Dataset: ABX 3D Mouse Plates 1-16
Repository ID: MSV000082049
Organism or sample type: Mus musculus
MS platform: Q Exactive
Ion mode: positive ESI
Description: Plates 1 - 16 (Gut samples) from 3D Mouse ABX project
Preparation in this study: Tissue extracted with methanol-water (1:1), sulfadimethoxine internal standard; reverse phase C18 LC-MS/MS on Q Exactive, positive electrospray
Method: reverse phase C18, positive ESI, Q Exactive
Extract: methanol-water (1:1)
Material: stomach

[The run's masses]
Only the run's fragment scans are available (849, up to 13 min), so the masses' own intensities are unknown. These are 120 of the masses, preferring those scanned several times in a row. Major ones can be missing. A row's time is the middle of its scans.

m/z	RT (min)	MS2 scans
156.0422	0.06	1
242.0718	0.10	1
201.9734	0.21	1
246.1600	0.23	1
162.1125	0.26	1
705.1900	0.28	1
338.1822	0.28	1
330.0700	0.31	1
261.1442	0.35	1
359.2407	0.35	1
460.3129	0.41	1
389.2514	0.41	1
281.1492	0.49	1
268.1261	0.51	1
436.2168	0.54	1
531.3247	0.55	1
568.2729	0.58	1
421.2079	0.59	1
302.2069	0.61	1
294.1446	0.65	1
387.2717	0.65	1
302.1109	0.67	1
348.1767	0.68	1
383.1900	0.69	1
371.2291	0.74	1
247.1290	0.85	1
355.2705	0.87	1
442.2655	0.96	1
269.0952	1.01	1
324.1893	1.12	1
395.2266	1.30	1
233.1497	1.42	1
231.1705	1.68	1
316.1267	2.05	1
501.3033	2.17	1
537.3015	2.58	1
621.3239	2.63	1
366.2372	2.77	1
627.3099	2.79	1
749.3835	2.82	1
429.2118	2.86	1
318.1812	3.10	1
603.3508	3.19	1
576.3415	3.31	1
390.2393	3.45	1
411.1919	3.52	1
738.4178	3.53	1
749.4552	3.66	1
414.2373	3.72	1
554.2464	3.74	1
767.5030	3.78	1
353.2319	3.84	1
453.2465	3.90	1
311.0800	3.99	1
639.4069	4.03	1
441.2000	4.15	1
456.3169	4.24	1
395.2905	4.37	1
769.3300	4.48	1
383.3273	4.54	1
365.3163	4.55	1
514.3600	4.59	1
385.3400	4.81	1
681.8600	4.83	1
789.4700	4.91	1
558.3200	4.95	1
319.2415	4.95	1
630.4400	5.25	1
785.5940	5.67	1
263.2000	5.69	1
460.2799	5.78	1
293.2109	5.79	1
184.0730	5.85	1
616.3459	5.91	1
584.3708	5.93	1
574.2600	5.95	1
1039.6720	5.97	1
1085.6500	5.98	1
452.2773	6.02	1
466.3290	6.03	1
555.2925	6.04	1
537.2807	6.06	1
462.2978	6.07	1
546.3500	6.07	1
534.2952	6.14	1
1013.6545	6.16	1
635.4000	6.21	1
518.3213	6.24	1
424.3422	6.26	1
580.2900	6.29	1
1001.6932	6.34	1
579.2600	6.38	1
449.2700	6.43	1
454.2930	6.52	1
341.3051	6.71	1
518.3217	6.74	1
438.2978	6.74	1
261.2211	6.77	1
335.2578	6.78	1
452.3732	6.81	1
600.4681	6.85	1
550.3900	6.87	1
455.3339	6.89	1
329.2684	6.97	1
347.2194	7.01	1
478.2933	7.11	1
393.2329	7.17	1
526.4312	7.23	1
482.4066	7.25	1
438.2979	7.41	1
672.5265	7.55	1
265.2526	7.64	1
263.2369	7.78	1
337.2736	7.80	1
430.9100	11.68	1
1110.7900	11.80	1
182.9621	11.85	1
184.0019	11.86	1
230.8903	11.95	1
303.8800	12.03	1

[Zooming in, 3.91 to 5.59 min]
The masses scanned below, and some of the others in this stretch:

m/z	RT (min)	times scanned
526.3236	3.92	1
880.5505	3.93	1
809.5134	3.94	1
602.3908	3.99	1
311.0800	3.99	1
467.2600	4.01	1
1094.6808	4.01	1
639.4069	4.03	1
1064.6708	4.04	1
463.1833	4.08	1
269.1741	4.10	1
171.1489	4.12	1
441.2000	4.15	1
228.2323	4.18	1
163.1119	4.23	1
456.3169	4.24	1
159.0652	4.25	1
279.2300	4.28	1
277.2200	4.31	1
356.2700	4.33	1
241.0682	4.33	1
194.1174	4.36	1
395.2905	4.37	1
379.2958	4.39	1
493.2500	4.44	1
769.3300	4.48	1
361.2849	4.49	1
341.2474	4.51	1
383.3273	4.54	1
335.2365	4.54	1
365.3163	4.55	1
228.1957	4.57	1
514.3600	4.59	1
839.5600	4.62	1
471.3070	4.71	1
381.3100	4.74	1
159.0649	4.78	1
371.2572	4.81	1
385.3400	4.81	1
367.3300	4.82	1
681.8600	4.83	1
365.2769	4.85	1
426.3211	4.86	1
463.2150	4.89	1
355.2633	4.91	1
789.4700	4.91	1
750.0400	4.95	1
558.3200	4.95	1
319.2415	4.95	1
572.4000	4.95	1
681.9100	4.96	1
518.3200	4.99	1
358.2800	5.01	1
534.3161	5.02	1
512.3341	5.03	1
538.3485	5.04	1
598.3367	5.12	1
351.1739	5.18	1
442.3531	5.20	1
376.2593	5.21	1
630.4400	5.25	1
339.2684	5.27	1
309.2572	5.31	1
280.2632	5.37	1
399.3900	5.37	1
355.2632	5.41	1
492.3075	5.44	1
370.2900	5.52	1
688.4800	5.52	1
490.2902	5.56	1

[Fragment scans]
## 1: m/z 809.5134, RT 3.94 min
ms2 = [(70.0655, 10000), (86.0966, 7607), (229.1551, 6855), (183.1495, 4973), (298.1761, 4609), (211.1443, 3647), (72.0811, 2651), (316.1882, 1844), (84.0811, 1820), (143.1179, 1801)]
Tentatively CCC(C)C(NC(=O)C(N)CO)C(=O)NC(C(=O)N1CCCC1C(=O)NCC(=O)NC(CC(C)C)C(=O)N1CCCC1C(=O)NC(CC(C)C)C(=O)O)C(C)CC or a related isomer (C39H68N8O10, [M+H]+). Confidence 0.51.

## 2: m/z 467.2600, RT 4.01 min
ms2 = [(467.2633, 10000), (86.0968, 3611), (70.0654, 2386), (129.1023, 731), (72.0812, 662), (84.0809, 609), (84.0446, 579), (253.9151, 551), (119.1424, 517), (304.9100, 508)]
Small ions: 129.1023 C6H13N2O+, 86.0968 C5H12N+, 84.0809 C5H10N+, 72.0812 C4H10N+, 70.0654 C4H8N+. Candidate ion formulas, none certain: C20H39N2O10+, score 0.38; C21H35N6O6+, score 0.23.

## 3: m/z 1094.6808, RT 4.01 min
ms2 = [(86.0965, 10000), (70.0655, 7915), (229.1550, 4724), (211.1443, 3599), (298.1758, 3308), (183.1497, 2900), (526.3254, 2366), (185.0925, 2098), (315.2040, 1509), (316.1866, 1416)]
Small ions: 86.0965 C5H12N+, 70.0655 C4H8N+.

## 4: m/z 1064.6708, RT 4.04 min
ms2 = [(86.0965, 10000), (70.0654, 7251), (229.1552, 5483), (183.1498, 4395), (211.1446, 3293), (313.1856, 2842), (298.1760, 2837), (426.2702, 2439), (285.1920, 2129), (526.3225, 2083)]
Small ions: 86.0965 C5H12N+, 70.0654 C4H8N+.

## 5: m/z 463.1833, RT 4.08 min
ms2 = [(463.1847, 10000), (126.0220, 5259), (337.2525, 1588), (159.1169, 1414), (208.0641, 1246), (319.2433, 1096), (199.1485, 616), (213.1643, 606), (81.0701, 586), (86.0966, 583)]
Tentatively Diferuloyl putrescine, COc1cc(C=CC(=O)NCCCCNC(=O)C=Cc2ccc(O)c(OC)c2)ccc1O (C24H28N2O6, [M+Na]+). A better scan would help confirm this. Confidence 0.60.
Possible structures for C24H28N2O6 [M+Na]+ (probability): Diferuloyl putrescine, COc1cc(C=CC(=O)NCCCCNC(=O)C=Cc2ccc(O)c(OC)c2)ccc1O: 0.60 | COc1ccc(C=CC(=O)NCCCCNC(=O)C=Cc2ccc(OC)c(O)c2)cc1O: 0.04 | none of these: 0.36

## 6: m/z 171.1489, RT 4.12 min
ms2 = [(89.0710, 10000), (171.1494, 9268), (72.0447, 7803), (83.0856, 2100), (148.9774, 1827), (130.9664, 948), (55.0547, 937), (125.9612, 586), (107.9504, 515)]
Fragment formulas: 89.0710 C3H9N2O+, 83.0856 C6H11+, 72.0447 C3H6NO+. Likely formula C9H18N2O ([M+H]+, ion C9H19N2O+). Confidence 0.89.
Possible structures for C9H18N2O [M+H]+ (probability): 3-Cyclohexyl-1,1-dimethylurea, CN(C)C(=O)NC1CCCCC1: 0.28 | none of these: 0.72

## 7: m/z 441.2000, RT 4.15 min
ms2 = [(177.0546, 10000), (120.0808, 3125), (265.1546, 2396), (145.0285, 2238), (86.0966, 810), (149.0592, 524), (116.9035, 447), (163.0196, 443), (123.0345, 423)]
Appears at about the same time as scan 5, and the two masses fit one molecule, C24H28N2O6, as [M+Na]+ there and [M+H]+ here. Peaks explained: 265.1546 C14H21N2O3+, 177.0546 C10H9O3+, 149.0592 C9H9O2+, 145.0285 C9H5O2+, 120.0808 C8H10N+, 86.0966 C5H12N+. C24H28N2O6, seen as [M+H]+; assigned to Diferuloyl putrescine, COc1cc(C=CC(=O)NCCCCNC(=O)C=Cc2ccc(O)c(OC)c2)ccc1O. Confidence 0.92. Likely class: Cinnamic acids and derivatives.
Possible structures for C24H28N2O6 [M+H]+ (probability): Diferuloyl putrescine, COc1cc(C=CC(=O)NCCCCNC(=O)C=Cc2ccc(O)c(OC)c2)ccc1O: 0.92 | none of these: 0.08

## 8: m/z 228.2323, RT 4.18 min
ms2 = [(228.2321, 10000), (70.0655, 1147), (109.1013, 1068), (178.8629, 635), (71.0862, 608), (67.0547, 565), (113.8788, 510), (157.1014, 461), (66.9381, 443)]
Peaks explained: 109.1013 C8H13+, 70.0655 C4H8N+. Likely formula C14H29NO ([M+H]+, ion C14H30NO+). Confidence 0.82.
Possible structures for C14H29NO [M+H]+ (probability): Tetradecanamide, CCCCCCCCCCCCCC(N)=O: 0.48 | 2,2-diethyl-N-methyl-3-pentan-2-yloxycyclobutan-1-amine, CCCC(C)OC1CC(NC)C1(CC)CC: 0.04 | none of these: 0.48

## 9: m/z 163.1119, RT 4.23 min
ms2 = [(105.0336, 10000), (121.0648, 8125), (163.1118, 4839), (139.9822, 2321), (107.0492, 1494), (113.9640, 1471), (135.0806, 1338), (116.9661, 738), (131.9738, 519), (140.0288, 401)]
Mass differences fit C2H4 to 135.0806, C3H6 to 121.0648, C4H8 to 107.0492. Ion formula C11H15O+; adduct and structure open. A better scan would help confirm this. Confidence 0.97.

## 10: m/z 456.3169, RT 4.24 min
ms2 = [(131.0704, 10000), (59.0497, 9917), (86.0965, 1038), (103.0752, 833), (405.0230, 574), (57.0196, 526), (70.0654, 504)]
Assigned product ions: 131.0704 C6H11O3+, 59.0497 C3H7O+. Likely formula C21H42O9 ([M+NH4]+, ion C21H46NO9+). Confidence 0.97.
Possible structures for C21H42O9 [M+NH4]+ (probability): CC(O)COC(C)COC(C)COC(C)COC(C)COC(C)COC(C)C(=O)O (in silico): 0.15 | CC(O)COC(C)COC(C)COC(C)COC(C)COC(C)COCCC(=O)O: 0.05 | none of these: 0.80

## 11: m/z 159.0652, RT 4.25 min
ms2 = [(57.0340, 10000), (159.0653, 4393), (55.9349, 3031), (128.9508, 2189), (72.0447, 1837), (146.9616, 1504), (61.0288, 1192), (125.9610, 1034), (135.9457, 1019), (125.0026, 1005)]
Fragments: 61.0288 C2H5O2+, 57.0340 C3H5O+. Best ion formula, uncertain: C7H11O4+.

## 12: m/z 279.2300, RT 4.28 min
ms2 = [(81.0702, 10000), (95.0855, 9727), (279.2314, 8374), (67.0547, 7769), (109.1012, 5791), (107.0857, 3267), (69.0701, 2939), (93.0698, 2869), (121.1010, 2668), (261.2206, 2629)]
Mass differences fit H2O to 261.2206. Small ions: 109.1012 C8H13+, 95.0855 C7H11+, 93.0698 C7H9+, 69.0701 C5H9+, 67.0547 C5H7+.

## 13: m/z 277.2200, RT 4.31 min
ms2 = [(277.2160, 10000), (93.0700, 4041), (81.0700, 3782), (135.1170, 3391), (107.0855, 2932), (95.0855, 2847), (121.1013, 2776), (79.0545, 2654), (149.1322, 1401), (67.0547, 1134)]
Small ions: 67.0547 C5H7+. Candidate ion formulas, none certain: C15H33O2S+, score 0.13.

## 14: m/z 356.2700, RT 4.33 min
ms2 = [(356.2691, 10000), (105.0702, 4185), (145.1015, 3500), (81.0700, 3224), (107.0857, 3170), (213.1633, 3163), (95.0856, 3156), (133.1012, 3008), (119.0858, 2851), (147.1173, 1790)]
Small ions: 145.1015 C11H13+, 107.0857 C8H11+, 105.0702 C8H9+, 95.0856 C7H11+, 81.0700 C6H9+. Candidate ion formulas, none certain: C22H34N3O+, score 0.37.

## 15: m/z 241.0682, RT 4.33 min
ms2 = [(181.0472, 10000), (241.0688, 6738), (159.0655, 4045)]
Mass differences fit C2H4O2 to 181.0472. Assigned ions: 181.0472 C7H10NaO4+, 159.0655 C7H11O4+. Tentatively triacetin, CC(=O)OCC(COC(C)=O)OC(C)=O (C9H14O6, [M+Na]+). Confidence 0.69. Likely class: Glycerolipids.
Possible structures for C9H14O6 [M+Na]+ (probability): triacetin, CC(=O)OCC(COC(C)=O)OC(C)=O: 0.69 | none of these: 0.31

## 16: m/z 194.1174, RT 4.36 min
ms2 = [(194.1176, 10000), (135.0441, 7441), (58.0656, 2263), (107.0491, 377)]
Mass differences fit C3H9N to 135.0441. Fragments: 135.0441 C8H7O2+, 107.0491 C7H7O+, 58.0656 C3H8N+. Tentatively (4-carboxyphenyl)methyl-trimethylazanium, C[N+](C)(C)Cc1ccc(C(=O)O)cc1 (C11H16NO2, [M]+). Confidence 0.58.
Possible structures for C11H16NO2 [M]+ (probability): (4-carboxyphenyl)methyl-trimethylazanium, C[N+](C)(C)Cc1ccc(C(=O)O)cc1: 0.58 | (3-carboxyphenyl)methyl-trimethylazanium, C[N+](C)(C)Cc1cccc(C(=O)O)c1: 0.06 | none of these: 0.36

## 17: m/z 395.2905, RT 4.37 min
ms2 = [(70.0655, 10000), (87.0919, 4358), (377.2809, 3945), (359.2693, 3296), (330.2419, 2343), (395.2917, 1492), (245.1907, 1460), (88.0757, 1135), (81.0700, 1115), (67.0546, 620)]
Fragment formulas: 87.0919 C4H11N2+, 70.0655 C4H8N+. Likely formula C22H38N2O4 ([M+H]+, ion C22H39N2O4+). Confidence 0.84.

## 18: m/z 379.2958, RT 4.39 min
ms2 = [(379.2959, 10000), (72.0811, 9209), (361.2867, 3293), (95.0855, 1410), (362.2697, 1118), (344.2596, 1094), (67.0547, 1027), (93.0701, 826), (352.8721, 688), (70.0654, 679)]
Fragments: 362.2697 C22H36NO3+, 361.2867 C22H37N2O2+, 344.2596 C22H34NO2+, 95.0855 C7H11+, 72.0811 C4H10N+, 67.0547 C5H7+. Ion formula C22H39N2O3+; adduct and structure open. Confidence 0.99.

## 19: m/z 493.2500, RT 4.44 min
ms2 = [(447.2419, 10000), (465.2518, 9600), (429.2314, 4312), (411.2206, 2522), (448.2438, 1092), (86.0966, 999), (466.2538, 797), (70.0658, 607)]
Small ions: 86.0966 C5H12N+, 70.0658 C4H8N+.

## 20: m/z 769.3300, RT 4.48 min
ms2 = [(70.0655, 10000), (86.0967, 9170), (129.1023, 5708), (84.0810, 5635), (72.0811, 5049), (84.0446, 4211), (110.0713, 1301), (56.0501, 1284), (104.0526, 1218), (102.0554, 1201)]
Small ions: 129.1023 C6H13N2O+, 86.0967 C5H12N+, 84.0810 C5H10N+, 72.0811 C4H10N+, 70.0655 C4H8N+.

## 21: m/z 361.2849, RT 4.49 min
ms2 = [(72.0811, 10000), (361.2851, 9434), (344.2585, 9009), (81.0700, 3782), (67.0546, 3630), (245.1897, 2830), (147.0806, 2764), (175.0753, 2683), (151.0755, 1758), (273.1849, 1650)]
Fragments: 344.2585 C22H34NO2+, 81.0700 C6H9+, 72.0811 C4H10N+, 67.0546 C5H7+. Ion formula C22H37N2O2+; adduct and structure open. Confidence 0.99.

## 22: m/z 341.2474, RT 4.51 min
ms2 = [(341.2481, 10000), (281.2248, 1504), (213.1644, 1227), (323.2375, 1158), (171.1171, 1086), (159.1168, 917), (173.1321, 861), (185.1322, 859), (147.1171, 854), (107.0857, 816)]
Mass differences fit H2O to 323.2375. Peaks explained: 323.2375 C23H31O+, 213.1644 C16H21+, 171.1171 C13H15+, 159.1168 C12H15+. Likely formula C23H36O4 ([M+H-2H2O]+, ion C23H33O2+). Confidence 0.91. Likely class: Steroids and steroid derivatives.
Possible structures for C23H36O4 [M+H-2H2O]+ (probability): CC(CC(=O)O)C1CCC2C3C=CC4CC(O)CCC4(C)C3CC(O)C12C: 0.08 | CC(CC(=O)O)C1C=CC2C3C(O)CC4CC(O)CCC4(C)C3CCC12C (in silico): 0.05 | none of these: 0.87

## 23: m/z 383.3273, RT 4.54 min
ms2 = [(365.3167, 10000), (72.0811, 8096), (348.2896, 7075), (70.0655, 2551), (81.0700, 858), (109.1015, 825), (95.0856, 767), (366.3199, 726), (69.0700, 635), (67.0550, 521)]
Likely formula C22H42N2O3 ([M+H]+, ion C22H43N2O3+). Confidence 0.96.

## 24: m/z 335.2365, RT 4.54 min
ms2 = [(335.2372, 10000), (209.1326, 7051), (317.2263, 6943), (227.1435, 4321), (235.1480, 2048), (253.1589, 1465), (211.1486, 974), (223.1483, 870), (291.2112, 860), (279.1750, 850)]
Fragment formulas: 317.2263 C24H29+, 227.1435 C16H19O+, 209.1326 C16H17+. Best ion formula, uncertain: C24H31O+. Confidence 0.85.

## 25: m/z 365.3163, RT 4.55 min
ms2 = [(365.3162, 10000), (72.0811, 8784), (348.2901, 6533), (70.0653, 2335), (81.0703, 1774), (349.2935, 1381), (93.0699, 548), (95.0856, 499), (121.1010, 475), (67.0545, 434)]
Comes out with scan 23, and the two masses fit one molecule, C22H42N2O3, as [M+H]+ there and [M+H-H2O]+ here. The ion is then C22H41N2O2+.

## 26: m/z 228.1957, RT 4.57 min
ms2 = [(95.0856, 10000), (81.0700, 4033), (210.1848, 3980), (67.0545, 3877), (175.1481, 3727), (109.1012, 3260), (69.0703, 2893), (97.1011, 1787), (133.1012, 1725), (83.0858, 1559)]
Peaks explained: 210.1848 C13H24NO+, 95.0856 C7H11+, 81.0700 C6H9+, 67.0545 C5H7+. Ion formula C13H26NO2+; adduct and structure open. Confidence 1.00.

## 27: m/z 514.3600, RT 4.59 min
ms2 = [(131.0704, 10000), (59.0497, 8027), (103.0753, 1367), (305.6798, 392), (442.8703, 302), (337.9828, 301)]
Peaks explained: 131.0704 C6H11O3+, 103.0753 C5H11O2+, 59.0497 C3H7O+. Likely formula C24H48O10 ([M+NH4]+, ion C24H52NO10+). Confidence 0.97.
Possible structures for C24H48O10 [M+NH4]+ (probability): CC(O)COC(C)COC(C)COC(C)COC(C)COC(C)COC(C)COC(C)C(=O)O (in silico): 0.16 | CC(O)COC(C)COC(C)COC(C)C(=O)OC(C)COC(C)COC(C)COC(C)CO: 0.08 | CC(O)COC(C)COC(C)COC(C)COC(C)COC(C)COC(C)COCCC(=O)O: 0.04 | none of these: 0.72

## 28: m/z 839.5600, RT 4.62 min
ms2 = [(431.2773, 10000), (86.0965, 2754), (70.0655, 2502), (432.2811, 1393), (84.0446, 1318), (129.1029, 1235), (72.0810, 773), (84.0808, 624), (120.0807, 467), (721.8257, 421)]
Small ions: 129.1029 C6H13N2O+, 86.0965 C5H12N+, 84.0446 C4H6NO+, 72.0810 C4H10N+, 70.0655 C4H8N+.

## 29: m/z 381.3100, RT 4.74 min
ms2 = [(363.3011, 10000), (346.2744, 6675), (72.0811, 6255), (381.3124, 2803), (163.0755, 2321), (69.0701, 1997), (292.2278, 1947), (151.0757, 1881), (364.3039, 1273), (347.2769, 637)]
Assigned product ions: 363.3011 C22H39N2O2+, 346.2744 C22H36NO2+, 163.0755 C10H11O2+, 72.0811 C4H10N+. Likely formula C22H40N2O3 ([M+H]+, ion C22H41N2O3+). Confidence 0.94.

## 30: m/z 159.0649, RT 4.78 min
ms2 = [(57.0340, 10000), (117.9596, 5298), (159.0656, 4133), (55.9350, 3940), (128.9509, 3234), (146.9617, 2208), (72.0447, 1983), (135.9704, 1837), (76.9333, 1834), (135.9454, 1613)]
Best ion formula, uncertain: C7H11O4+. Possibly formed in the source.

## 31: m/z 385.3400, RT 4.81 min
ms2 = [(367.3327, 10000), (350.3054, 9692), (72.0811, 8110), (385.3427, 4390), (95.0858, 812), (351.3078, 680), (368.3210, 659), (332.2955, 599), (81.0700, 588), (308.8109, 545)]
Small ions: 95.0858 C7H11+, 81.0700 C6H9+, 72.0811 C4H10N+.

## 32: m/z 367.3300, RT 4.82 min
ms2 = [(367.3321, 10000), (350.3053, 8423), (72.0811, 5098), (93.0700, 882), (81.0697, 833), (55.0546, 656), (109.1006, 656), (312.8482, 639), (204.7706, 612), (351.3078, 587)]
A weak lead: FA 18:2;O amide of putrescine, C22H42N2O2, [M+H]+. Confidence 0.68.

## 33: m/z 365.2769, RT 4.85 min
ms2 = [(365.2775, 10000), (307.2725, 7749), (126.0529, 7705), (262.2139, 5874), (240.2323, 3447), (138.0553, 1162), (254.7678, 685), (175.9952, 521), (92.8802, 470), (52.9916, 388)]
Assigned product ions: 307.2725 C17H36N2NaO+, 262.2139 C15H29NNaO+, 240.2323 C15H30NO+, 138.0553 C7H8NO2+, 126.0529 C4H9NNaO2+. [M+Na]+ of C19H38N2O3: Lauramidopropyl betaine, CCCCCCCCCCCC(=O)NCCC[N+](C)(C)CC(=O)[O-], or an isomer much like it. Confidence 0.93. Likely class: Carboxylic acids and derivatives.

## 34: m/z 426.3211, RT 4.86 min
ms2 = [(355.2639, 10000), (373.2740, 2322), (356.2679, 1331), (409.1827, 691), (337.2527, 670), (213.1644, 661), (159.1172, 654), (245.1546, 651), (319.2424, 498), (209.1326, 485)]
Assigned product ions: 373.2740 C24H37O3+, 355.2639 C24H35O2+, 337.2527 C24H33O+, 213.1644 C16H21+. Putatively cholic acid (C24H40O5, [M+NH4]+): C(CC(=O)O)C(C)C1CCC2C3C(O)CC4CC(O)CCC4(C)C3CC(O)C12C Stereochemistry is not determined. Compound class: Lipids and lipid-like molecules > Steroids and steroid derivatives.

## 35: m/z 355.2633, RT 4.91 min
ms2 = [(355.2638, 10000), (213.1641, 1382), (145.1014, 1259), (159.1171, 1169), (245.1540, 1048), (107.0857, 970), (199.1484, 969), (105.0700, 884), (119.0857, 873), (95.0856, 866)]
Assigned product ions: 213.1641 C16H21+, 159.1171 C12H15+, 145.1014 C11H13+. Ion formula C24H35O2+; adduct and structure open. Confidence 1.00. Likely class: Steroids and steroid derivatives.

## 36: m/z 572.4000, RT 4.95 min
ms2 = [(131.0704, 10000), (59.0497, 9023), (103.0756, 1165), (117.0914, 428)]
Fragments: 131.0704 C6H11O3+, 117.0914 C6H13O2+, 103.0756 C5H11O2+, 59.0497 C3H7O+. Likely formula C27H54O11 ([M+NH4]+, ion C27H58NO11+). Confidence 0.99.
Possible structures for C27H54O11 [M+NH4]+ (probability): CC(O)COC(C)COC(C)COC(C)COC(C)COC(C)COC(C)COC(C)COC(C)C(=O)O (in silico): 0.10 | CC(O)COC(C)COC(C)COC(C)C(=O)OC(C)COC(C)COC(C)COC(C)COC(C)CO: 0.08 | CC(O)COC(C)COC(C)COC(C)COC(C)COC(C)COC(C)COC(C)COCCC(=O)O: 0.07 | none of these: 0.75

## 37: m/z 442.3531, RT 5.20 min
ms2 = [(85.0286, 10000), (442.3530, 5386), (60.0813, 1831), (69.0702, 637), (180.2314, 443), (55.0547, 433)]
Fragment formulas: 85.0286 C4H5O2+, 69.0702 C5H9+, 60.0813 C3H10N+, 55.0547 C4H7+. Lipid: CAR 18:1;O (C25H47NO5, [M+H]+).

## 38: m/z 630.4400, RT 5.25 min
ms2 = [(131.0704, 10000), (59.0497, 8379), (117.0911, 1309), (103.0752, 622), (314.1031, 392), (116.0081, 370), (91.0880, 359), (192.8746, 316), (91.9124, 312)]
Fragment formulas: 131.0704 C6H11O3+, 117.0911 C6H13O2+, 103.0752 C5H11O2+, 59.0497 C3H7O+. Likely formula C30H60O12 ([M+NH4]+, ion C30H64NO12+). Confidence 0.95.
Possible structures for C30H60O12 [M+NH4]+ (probability): CC(O)COC(C)COC(C)COC(C)COC(C)COC(C)COC(C)COC(C)COC(C)COC(C)C(=O)O (in silico): 0.11 | CC(O)COC(C)COC(C)COC(C)COC(C)COC(C)COC(C)COC(C)COC(C)COCCC(=O)O: 0.04 | none of these: 0.85

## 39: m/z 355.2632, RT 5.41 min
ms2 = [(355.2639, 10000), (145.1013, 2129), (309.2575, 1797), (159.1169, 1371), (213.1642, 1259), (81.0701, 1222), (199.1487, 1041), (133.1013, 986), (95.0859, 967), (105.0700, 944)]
Fragment formulas: 309.2575 C23H33+, 159.1169 C12H15+, 145.1013 C11H13+. Ion formula C24H35O2+; adduct and structure open. Confidence 1.00. Likely class: Steroids and steroid derivatives.

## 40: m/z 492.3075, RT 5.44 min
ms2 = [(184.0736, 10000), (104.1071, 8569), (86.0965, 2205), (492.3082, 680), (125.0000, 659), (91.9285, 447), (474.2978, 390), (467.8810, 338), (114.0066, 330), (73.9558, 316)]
LPC 16:2, C24H46NO7P, [M+H]+; lysophosphatidylcholine by its class-specific fragments.

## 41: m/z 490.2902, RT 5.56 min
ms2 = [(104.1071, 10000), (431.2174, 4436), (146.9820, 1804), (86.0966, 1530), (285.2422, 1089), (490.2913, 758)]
LPC 14:0, C22H46NO7P, [M+Na]+ (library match). Class: lysophosphatidylcholine.

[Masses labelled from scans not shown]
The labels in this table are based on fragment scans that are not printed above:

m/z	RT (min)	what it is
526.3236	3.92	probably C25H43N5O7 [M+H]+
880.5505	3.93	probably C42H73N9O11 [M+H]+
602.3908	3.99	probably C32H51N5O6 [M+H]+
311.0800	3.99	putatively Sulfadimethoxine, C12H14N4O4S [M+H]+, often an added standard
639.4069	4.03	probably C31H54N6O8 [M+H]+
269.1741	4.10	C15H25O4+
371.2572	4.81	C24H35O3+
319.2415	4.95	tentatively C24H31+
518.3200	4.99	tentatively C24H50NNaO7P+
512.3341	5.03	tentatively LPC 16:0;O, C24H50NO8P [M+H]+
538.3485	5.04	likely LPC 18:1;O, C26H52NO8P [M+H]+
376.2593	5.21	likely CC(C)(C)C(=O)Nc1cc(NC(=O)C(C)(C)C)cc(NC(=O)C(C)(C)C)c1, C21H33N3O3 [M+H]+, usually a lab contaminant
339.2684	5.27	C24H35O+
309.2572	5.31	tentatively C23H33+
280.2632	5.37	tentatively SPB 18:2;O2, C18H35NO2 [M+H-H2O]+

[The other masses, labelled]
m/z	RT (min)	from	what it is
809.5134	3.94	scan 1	tentatively CCC(C)C(NC(=O)C(N)CO)C(=O)NC(C(=O)N1CCCC1C(=O)NCC(=O)NC(CC(C)C)C(=O)N1CCCC1C(=O)NC(CC(C)C)C(=O)O)C(C)CC or an isomer, C39H68N8O10 [M+H]+
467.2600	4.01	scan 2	unknown
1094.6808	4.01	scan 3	unknown
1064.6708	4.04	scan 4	unknown
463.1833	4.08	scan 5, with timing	probably [M+Na]+ of the molecule that gives 441.2000 (Diferuloyl putrescine)
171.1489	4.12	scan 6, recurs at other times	probably C9H18N2O [M+H]+ (perhaps background, or a peak's tail)
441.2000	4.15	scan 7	Diferuloyl putrescine, C24H28N2O6 [M+H]+
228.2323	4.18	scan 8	probably C14H29NO [M+H]+
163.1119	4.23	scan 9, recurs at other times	probably C11H15O+ (perhaps background, or a peak's tail)
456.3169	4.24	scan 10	probably C21H42O9 [M+NH4]+
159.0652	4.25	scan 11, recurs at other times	tentatively C7H11O4+ (perhaps background, or a peak's tail)
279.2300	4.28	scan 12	unknown
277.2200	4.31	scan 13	unknown
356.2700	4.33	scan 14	unknown
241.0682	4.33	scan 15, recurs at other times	tentatively triacetin, C9H14O6 [M+Na]+ (perhaps background, or a peak's tail)
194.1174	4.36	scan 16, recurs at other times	tentatively (4-carboxyphenyl)methyl-trimethylazanium, C11H16NO2 [M]+, usually a lab contaminant (perhaps background, or a peak's tail)
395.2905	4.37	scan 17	probably C22H38N2O4 [M+H]+
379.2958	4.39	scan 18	C22H39N2O3+
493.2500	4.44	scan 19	unknown
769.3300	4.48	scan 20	unknown
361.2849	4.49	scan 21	C22H37N2O2+
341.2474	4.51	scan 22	probably C23H36O4 [M+H-2H2O]+
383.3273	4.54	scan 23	probably C22H42N2O3 [M+H]+
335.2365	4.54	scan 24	tentatively C24H31O+
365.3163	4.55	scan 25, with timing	probably [M+H-H2O]+ of the molecule that gives 383.3273 (C22H42N2O3)
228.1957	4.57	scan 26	C13H26NO2+
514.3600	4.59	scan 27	probably C24H48O10 [M+NH4]+
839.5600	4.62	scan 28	unknown
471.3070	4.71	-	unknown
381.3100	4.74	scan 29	probably C22H40N2O3 [M+H]+
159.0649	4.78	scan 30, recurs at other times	tentatively C7H11O4+ (perhaps background, or a peak's tail)
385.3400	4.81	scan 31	unknown
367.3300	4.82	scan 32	tentatively FA 18:2;O amide of putrescine, C22H42N2O2 [M+H]+
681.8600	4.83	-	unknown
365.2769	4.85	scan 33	Lauramidopropyl betaine or an isomer, C19H38N2O3 [M+Na]+, usually a lab contaminant
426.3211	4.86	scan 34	putatively cholic acid, C24H40O5 [M+NH4]+
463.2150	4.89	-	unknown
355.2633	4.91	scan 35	C24H35O2+
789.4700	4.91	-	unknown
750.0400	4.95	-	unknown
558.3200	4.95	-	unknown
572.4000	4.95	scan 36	probably C27H54O11 [M+NH4]+
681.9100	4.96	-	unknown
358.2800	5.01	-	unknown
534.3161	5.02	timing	probably [M+Na]+ of the molecule that gives 512.3341 (tentatively LPC 16:0;O)
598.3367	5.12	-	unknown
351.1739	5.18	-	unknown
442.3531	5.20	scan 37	CAR 18:1;O, C25H47NO5 [M+H]+
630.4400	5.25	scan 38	probably C30H60O12 [M+NH4]+
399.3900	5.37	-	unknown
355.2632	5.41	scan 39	C24H35O2+
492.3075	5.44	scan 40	LPC 16:2, C24H46NO7P [M+H]+
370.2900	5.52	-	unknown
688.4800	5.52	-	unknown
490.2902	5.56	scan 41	putatively LPC 14:0, C22H46NO7P [M+Na]+

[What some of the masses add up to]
- At 4.15 min, 2 masses probably come from one molecule, Diferuloyl putrescine (C24H28N2O6): 441.2000 [M+H]+ and 463.1833 [M+Na]+.
- At 4.54 min, 2 masses probably come from one molecule, C22H42N2O3: 383.3273 [M+H]+ and 365.3163 [M+H-H2O]+.
- At 5.03 min, 2 masses probably come from one molecule, tentatively LPC 16:0;O (C24H50NO8P): 512.3341 [M+H]+ and 534.3161 [M+Na]+.